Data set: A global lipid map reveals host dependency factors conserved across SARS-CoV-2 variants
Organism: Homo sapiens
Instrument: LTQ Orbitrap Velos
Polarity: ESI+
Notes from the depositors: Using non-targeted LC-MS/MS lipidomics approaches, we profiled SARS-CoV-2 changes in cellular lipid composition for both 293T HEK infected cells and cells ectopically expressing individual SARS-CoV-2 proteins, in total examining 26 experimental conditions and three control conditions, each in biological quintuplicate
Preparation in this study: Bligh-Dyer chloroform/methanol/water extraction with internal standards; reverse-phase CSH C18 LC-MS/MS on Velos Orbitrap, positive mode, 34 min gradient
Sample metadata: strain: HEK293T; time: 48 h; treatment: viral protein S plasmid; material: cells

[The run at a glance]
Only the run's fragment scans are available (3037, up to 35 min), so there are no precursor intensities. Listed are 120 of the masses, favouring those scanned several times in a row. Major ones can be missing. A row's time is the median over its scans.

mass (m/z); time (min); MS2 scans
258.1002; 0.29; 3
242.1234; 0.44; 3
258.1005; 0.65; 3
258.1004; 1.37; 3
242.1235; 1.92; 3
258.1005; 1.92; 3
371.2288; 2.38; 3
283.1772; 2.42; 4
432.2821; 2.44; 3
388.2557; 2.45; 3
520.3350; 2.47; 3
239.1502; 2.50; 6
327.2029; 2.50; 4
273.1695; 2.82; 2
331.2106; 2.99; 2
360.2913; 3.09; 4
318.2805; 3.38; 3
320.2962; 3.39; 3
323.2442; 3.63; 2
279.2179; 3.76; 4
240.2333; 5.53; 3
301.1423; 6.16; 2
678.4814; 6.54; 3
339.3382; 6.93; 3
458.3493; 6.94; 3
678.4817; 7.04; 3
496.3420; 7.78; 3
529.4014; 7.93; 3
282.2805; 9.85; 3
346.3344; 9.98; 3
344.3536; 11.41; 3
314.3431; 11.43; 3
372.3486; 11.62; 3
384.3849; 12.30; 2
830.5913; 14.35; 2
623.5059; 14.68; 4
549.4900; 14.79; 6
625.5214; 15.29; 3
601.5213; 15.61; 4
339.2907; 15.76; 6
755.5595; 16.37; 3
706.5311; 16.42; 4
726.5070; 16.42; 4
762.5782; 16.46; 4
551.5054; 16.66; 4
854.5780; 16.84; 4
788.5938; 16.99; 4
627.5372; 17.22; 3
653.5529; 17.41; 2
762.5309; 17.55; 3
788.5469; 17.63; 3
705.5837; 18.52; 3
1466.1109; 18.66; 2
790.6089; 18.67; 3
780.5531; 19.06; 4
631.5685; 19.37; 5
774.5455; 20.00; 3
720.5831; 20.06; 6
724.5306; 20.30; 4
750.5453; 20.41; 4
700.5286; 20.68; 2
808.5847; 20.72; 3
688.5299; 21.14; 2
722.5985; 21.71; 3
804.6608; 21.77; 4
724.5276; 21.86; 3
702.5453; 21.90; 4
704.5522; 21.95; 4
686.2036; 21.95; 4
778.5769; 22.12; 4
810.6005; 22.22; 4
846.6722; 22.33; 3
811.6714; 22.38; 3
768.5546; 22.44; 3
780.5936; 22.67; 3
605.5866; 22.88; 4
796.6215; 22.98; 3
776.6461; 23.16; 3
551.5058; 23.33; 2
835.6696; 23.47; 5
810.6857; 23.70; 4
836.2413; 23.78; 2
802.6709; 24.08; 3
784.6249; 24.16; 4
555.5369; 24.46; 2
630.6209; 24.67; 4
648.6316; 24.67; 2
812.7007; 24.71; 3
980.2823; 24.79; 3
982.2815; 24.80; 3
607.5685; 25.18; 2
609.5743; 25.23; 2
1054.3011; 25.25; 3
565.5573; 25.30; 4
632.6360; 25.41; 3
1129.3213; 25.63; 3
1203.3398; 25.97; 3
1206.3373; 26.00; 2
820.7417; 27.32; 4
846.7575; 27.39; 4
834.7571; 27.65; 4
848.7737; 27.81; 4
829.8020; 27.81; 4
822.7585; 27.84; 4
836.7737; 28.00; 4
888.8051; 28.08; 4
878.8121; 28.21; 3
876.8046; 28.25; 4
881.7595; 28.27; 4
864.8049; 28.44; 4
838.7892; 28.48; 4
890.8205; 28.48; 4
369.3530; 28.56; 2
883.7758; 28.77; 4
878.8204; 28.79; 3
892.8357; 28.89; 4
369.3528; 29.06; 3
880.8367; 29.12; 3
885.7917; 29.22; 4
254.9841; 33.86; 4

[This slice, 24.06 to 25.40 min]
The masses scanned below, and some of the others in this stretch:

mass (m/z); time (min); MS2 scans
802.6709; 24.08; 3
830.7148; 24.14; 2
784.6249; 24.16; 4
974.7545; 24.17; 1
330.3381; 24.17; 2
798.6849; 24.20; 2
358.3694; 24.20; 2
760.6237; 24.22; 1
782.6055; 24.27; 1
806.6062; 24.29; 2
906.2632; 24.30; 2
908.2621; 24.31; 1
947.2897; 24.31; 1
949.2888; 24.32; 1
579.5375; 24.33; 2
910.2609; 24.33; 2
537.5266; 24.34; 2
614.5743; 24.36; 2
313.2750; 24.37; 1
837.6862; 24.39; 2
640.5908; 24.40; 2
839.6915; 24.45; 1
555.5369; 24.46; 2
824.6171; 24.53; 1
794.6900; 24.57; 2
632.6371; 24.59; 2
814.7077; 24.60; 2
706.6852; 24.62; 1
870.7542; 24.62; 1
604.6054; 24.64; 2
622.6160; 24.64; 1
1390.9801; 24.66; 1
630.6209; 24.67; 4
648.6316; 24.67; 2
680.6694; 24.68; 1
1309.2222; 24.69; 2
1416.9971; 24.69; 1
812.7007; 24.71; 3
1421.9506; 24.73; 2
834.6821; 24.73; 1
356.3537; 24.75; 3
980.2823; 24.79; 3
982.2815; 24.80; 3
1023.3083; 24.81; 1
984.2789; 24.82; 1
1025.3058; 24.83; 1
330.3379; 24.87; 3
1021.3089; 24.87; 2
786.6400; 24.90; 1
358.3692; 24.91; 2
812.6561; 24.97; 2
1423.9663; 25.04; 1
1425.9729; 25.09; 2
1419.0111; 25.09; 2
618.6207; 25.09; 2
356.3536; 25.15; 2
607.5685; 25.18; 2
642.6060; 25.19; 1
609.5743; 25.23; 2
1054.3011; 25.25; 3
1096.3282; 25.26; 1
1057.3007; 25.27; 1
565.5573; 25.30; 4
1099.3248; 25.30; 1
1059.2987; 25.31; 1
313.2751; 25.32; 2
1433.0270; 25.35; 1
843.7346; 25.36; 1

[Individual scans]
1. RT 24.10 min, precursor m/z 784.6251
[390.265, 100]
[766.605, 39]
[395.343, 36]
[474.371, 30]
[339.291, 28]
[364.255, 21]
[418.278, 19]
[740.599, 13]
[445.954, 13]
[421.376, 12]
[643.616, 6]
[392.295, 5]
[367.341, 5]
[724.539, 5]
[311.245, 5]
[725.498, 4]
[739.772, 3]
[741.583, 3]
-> C45H87NO7P+; most likely C45H86NO7P as [M+H]+. No structure assigned. Confidence 0.76. Likely class: Glycerophospholipids.
Peaks:
- 339.291: C21H39O3+
- 390.265: C23H36NO4+
- 392.295: C20H43NO4P+
- 474.371: C26H53NO4P+
- 740.599: C43H83NO6P+ loss of C2H4O

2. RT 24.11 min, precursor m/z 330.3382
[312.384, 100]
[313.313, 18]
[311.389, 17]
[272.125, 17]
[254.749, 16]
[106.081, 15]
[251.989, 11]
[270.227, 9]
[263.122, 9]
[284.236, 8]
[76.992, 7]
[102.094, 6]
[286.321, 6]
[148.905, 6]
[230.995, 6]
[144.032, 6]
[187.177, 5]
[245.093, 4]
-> Ion formula probably C20H44NO2+. Some main peaks are unassigned, so the spectrum may be mixed.

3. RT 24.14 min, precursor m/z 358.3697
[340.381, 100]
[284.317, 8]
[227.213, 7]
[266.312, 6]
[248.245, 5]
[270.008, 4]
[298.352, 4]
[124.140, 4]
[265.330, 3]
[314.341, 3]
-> Ion formula probably C22H48NO2+. This scan alone may not settle the call.

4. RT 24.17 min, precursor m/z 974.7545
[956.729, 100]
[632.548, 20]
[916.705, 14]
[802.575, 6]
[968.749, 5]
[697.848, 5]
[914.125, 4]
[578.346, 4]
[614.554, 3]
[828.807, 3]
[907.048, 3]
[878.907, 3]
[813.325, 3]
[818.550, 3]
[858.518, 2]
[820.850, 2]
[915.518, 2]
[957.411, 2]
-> Ion formula probably C54H104NO13+. This scan alone may not settle the call. Some main peaks are unassigned, so the spectrum may be mixed.

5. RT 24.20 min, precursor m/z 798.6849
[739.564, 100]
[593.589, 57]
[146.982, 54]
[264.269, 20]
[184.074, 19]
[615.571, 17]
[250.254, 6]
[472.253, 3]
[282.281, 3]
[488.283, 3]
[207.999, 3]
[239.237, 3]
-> Ion formula probably C47H92NO8+. This scan alone may not settle the call.

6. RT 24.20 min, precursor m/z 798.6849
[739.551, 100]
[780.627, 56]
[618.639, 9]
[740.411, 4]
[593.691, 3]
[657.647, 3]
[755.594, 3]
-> Ion formula probably C47H92NO8+. This scan alone may not settle the call. Some main peaks are unassigned, so the spectrum may be mixed.

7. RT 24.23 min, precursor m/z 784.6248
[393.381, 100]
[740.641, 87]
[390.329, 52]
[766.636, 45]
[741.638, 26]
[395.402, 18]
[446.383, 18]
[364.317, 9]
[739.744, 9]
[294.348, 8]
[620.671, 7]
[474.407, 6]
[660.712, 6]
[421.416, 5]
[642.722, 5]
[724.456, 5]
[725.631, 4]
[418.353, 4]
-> Ion formula probably C45H87NO7P+. Some main peaks are unassigned, so the spectrum may be mixed.

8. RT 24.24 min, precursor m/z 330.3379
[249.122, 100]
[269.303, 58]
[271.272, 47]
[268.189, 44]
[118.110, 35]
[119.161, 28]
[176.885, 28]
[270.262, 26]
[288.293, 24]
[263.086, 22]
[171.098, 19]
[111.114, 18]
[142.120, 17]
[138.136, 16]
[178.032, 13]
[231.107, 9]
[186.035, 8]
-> Ion formula probably C20H44NO2+. Some main peaks are unassigned, so the spectrum may be mixed.

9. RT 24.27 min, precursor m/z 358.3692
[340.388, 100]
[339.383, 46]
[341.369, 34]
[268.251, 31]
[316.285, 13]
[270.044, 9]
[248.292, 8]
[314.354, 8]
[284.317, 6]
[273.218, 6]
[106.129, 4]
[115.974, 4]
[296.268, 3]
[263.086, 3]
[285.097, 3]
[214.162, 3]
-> Ion formula probably C22H48NO2+. Some main peaks are unassigned, so the spectrum may be mixed.

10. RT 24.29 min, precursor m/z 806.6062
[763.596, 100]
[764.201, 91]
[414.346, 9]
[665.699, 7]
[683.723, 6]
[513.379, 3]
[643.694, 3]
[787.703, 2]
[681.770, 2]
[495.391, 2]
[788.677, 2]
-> Ion formula probably C45H86NNaO7P+. Another ion of the same compound would help confirm this.

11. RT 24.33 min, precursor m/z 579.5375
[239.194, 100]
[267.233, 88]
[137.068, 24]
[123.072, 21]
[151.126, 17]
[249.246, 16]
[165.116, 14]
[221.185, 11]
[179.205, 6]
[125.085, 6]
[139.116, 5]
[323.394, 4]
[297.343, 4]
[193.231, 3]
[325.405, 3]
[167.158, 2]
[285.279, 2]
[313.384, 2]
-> Composition C37H71O4+; not identified further. This scan alone may not settle the call. Some main peaks are unassigned, so the spectrum may be mixed.

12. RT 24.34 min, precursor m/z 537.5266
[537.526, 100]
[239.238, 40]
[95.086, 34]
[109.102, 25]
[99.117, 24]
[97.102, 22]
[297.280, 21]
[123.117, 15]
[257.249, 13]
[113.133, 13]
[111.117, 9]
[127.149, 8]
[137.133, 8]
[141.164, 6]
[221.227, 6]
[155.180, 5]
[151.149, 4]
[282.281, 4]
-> Candidate ion formulas, none certain: C35H69O3+ 0.89. The first would be C35H68O3 as [M+H]+. Assuming C35H69O3+: peaks explained: 297.280 C19H37O2+, 257.249 C16H33O2+, 239.238 C16H31O+, 221.227 C16H29+, 155.180 C11H23+, 151.149 C11H19+, 141.164 C10H21+, 137.133 C10H17+, 127.149 C9H19+, 123.117 C9H15+, 113.133 C8H17+, 111.117 C8H15+, 109.102 C8H13+, 99.117 C7H15+, 97.102 C7H13+, 95.086 C7H11+.

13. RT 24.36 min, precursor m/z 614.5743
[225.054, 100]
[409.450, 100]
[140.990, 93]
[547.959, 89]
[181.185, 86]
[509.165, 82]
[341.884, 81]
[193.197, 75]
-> Ion formula probably C37H76NO5+.

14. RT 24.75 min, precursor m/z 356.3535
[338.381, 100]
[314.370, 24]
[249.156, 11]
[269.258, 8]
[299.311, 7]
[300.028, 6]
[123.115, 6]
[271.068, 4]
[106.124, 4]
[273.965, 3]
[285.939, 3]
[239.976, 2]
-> Composition C22H46NO2+; not identified further. Some main peaks are unassigned, so the spectrum may be mixed.

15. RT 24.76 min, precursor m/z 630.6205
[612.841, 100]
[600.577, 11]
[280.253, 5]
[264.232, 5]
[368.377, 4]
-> Composition C42H80NO2+; not identified further. This scan alone may not settle the call. Some main peaks are unassigned, so the spectrum may be mixed.

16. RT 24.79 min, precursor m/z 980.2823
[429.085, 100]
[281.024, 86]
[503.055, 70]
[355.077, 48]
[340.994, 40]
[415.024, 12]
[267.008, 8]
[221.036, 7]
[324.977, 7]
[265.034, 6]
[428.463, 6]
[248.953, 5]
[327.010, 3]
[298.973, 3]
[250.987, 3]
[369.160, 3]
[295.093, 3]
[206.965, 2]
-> Likely siloxane background ion. This scan alone may not settle the call. Confidence 0.93.

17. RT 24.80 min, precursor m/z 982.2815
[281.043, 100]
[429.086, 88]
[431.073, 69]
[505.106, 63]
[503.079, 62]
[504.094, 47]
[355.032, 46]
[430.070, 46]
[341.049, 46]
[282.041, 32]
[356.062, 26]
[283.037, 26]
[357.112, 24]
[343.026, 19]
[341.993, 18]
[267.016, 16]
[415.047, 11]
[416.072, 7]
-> Likely siloxane background ion. This scan alone may not settle the call. Confidence 0.93.

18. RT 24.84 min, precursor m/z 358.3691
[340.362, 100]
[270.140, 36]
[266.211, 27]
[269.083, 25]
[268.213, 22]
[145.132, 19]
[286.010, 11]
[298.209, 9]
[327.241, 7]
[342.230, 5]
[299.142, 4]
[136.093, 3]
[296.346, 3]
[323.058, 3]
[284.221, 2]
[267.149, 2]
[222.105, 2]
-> Ion formula probably C22H48NO2+. This scan alone may not settle the call.

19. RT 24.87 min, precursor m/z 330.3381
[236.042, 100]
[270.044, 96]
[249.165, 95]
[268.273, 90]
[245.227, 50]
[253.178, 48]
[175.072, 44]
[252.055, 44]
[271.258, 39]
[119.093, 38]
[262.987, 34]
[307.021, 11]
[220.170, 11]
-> Ion formula probably C20H44NO2+. Some main peaks are unassigned, so the spectrum may be mixed.

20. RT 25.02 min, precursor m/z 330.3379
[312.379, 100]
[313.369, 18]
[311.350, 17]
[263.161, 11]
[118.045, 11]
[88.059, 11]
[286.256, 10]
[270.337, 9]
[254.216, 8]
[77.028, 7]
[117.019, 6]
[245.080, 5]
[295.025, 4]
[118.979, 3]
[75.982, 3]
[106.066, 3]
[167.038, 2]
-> Ion formula probably C20H44NO2+. Some main peaks are unassigned, so the spectrum may be mixed.

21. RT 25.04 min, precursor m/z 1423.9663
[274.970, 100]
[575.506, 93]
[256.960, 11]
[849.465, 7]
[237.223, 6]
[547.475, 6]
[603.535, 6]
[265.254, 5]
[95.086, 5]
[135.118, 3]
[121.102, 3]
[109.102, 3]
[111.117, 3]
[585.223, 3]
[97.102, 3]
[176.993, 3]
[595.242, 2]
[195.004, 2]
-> A weak lead: CL 68:4, C77H142O17P2, [M+Na]+. Confidence 0.53.
Peaks:
- 95.086: C7H11+
- 237.223: C16H29O+
- 256.960: C3H8NaO8P2+
- 265.254: C18H33O+
- 274.970: C3H10NaO9P2+

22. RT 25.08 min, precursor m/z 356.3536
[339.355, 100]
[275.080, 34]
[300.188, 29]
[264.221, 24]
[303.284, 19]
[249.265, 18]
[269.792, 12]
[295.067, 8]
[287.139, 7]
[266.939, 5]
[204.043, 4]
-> Ion formula probably C22H46NO2+. Some main peaks are unassigned, so the spectrum may be mixed.

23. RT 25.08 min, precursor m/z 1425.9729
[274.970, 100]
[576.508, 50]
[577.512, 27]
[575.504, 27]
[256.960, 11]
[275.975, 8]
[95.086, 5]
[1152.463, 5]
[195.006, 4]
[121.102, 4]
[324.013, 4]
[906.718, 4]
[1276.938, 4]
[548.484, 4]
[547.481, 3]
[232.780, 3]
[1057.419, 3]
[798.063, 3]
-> Ion formula probably C77H142NaO17P2+. The selected precursor is its M+2 isotope peak. Confidence 0.71.

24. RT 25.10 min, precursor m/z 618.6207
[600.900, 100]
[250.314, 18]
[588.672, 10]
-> Composition C41H80NO2+; not identified further. This scan alone may not settle the call. Some main peaks are unassigned, so the spectrum may be mixed.

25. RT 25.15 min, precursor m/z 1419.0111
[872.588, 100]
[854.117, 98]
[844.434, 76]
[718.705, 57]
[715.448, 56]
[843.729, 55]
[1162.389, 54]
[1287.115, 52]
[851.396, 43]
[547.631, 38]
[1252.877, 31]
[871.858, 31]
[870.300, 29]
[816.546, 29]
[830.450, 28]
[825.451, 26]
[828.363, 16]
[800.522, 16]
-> Comes out with scan 21, and the two masses fit one molecule, C77H142O17P2, as [M+Na]+ there and [M+NH4]+ here. That would make the ion C77H146NO17P2+.

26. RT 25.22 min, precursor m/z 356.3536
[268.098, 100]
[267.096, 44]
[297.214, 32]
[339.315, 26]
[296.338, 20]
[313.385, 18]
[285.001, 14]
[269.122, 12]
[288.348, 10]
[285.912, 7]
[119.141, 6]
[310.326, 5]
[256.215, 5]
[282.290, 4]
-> Composition C22H46NO2+; not identified further. Some main peaks are unassigned, so the spectrum may be mixed.

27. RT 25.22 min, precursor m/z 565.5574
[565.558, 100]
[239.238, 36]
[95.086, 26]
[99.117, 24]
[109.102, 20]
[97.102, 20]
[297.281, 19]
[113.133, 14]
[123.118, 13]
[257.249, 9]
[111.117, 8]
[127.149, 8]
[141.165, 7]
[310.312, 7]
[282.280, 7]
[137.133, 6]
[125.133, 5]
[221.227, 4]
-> Ion formula probably C37H73O3+. Another ion of the same compound would help confirm this. Confidence 0.70.
Peaks:
- 95.086: C7H11+
- 97.102: C7H13+
- 99.117: C7H15+
- 109.102: C8H13+
- 111.117: C8H15+
- 113.133: C8H17+
- 123.118: C9H15+
- 125.133: C9H17+
- 127.149: C9H19+
- 137.133: C10H17+
- 141.165: C10H21+
- 221.227: C16H29+
- 239.238: C16H31O+
- 257.249: C16H33O2+
- 297.281: C19H37O2+
- 565.558: C37H73O3+ (precursor)

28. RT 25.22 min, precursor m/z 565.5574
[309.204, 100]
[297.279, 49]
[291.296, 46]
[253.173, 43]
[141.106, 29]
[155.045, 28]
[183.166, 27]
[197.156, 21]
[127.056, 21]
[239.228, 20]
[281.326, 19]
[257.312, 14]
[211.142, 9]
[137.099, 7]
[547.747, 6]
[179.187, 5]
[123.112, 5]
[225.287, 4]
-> Ion formula probably C37H73O3+. Another ion of the same compound would help confirm this. Some main peaks are unassigned, so the spectrum may be mixed.

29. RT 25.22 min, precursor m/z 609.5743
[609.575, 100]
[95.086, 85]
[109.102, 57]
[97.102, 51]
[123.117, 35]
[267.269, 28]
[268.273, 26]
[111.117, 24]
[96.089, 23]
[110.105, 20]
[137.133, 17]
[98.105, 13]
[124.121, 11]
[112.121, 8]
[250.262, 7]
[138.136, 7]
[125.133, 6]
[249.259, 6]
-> Candidate ion formulas, none certain: C41H73N2O+ 0.09. Fragments with one fitting formula: 137.133 C10H17+, 125.133 C9H17+, 123.117 C9H15+, 111.117 C8H15+, 109.102 C8H13+, 97.102 C7H13+, 95.086 C7H11+.

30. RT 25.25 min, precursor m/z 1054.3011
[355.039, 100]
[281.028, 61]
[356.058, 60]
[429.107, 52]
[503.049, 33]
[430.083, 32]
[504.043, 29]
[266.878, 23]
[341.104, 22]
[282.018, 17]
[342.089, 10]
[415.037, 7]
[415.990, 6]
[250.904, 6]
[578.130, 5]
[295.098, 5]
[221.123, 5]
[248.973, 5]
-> Likely siloxane background ion. This scan alone may not settle the call. Confidence 0.93.

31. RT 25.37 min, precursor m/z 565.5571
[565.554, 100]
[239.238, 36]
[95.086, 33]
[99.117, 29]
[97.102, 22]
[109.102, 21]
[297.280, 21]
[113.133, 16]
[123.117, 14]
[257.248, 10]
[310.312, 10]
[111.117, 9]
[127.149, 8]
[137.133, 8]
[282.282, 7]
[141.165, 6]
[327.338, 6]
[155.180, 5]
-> Candidate ion formulas, none certain: C37H73O3+ 0.81. The first would be C37H72O3 as [M+H]+. Assuming C37H73O3+: fragments: 297.280 C19H37O2+, 257.248 C16H33O2+, 239.238 C16H31O+, 155.180 C11H23+, 141.165 C10H21+, 137.133 C10H17+, 127.149 C9H19+, 123.117 C9H15+, 113.133 C8H17+, 111.117 C8H15+, 109.102 C8H13+, 99.117 C7H15+, 97.102 C7H13+, 95.086 C7H11+.

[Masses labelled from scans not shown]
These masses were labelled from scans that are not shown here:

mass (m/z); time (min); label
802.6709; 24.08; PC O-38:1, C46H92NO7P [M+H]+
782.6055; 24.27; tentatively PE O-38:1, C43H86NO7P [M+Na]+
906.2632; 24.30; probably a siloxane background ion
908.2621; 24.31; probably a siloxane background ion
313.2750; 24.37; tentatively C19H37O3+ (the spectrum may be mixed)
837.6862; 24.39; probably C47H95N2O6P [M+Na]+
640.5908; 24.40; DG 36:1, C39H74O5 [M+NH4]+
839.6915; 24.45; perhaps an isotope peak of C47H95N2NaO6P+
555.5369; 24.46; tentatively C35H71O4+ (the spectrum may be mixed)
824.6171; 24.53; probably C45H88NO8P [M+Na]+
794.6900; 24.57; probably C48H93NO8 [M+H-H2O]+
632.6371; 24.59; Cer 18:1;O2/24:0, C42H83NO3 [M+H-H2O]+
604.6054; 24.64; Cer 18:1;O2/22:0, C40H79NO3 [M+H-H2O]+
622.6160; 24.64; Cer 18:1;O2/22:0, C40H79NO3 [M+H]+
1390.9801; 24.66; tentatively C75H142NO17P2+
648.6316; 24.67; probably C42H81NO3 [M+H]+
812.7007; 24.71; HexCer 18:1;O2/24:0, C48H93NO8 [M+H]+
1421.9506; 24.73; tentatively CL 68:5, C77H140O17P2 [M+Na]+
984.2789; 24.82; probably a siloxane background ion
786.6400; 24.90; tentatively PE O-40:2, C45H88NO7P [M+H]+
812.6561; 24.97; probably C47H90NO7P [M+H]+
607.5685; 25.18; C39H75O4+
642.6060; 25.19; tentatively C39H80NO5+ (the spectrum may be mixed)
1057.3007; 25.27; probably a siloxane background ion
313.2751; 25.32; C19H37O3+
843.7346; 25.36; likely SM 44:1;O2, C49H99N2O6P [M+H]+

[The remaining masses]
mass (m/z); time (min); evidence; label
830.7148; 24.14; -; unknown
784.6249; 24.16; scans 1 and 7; probably C45H86NO7P [M+H]+
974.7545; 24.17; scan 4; tentatively C54H104NO13+ (the spectrum may be mixed)
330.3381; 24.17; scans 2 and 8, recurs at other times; tentatively C20H44NO2+ (the spectrum may be mixed) (perhaps background, or a peak's tail)
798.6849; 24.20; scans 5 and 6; tentatively C47H92NO8+
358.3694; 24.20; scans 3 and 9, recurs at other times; tentatively C22H48NO2+ (perhaps background, or a peak's tail)
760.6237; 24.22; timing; probably [M+H]+ of the molecule that gives 782.6055 (tentatively PE O-38:1)
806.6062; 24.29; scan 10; tentatively C45H86NNaO7P+
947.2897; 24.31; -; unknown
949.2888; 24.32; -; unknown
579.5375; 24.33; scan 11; probably C37H71O4+ (the spectrum may be mixed)
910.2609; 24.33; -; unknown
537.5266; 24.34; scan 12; unknown
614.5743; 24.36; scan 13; tentatively C37H76NO5+
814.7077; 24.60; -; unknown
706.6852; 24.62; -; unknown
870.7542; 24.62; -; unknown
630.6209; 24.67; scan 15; probably C42H80NO2+ (the spectrum may be mixed)
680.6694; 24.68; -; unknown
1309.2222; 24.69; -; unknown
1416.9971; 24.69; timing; probably [M+NH4]+ of the molecule that gives 1421.9506 (tentatively CL 68:5)
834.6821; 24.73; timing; probably [M+Na]+ of the molecule that gives 812.7007 (HexCer 18:1;O2/24:0)
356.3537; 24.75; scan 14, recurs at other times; probably C22H46NO2+ (the spectrum may be mixed) (perhaps background, or a peak's tail)
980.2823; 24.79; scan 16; probably a siloxane background ion
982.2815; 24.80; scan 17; probably a siloxane background ion
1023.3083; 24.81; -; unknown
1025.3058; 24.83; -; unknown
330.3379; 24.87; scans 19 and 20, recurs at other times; tentatively C20H44NO2+ (the spectrum may be mixed) (perhaps background, or a peak's tail)
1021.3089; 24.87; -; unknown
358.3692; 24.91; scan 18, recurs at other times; tentatively C22H48NO2+ (perhaps background, or a peak's tail)
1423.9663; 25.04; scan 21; tentatively CL 68:4, C77H142O17P2 [M+Na]+
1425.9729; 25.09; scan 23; perhaps an isotope peak of C77H142NaO17P2+
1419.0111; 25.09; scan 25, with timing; probably [M+NH4]+ of the molecule that gives 1423.9663 (tentatively CL 68:4)
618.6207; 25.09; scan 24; probably C41H80NO2+ (the spectrum may be mixed)
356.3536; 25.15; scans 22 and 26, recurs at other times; tentatively C22H46NO2+ (the spectrum may be mixed) (perhaps background, or a peak's tail)
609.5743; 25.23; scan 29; unknown
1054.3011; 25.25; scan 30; probably a siloxane background ion
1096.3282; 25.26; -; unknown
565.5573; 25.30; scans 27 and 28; tentatively C37H73O3+
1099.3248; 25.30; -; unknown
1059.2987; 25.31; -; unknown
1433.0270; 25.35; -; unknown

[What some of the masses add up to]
- At 24.27 min, 2 masses probably come from one molecule, tentatively PE O-38:1 (C43H86NO7P): 782.6055 [M+Na]+ and 760.6237 [M+H]+.
- At 24.71 min, 2 masses probably come from one molecule, HexCer 18:1;O2/24:0 (C48H93NO8): 812.7007 [M+H]+ and 834.6821 [M+Na]+.
- At 24.73 min, 2 masses probably come from one molecule, tentatively CL 68:5 (C77H140O17P2): 1421.9506 [M+Na]+ and 1416.9971 [M+NH4]+.
- At 25.04 min, 2 masses probably come from one molecule, tentatively CL 68:4 (C77H142O17P2): 1423.9663 [M+Na]+ and 1419.0111 [M+NH4]+.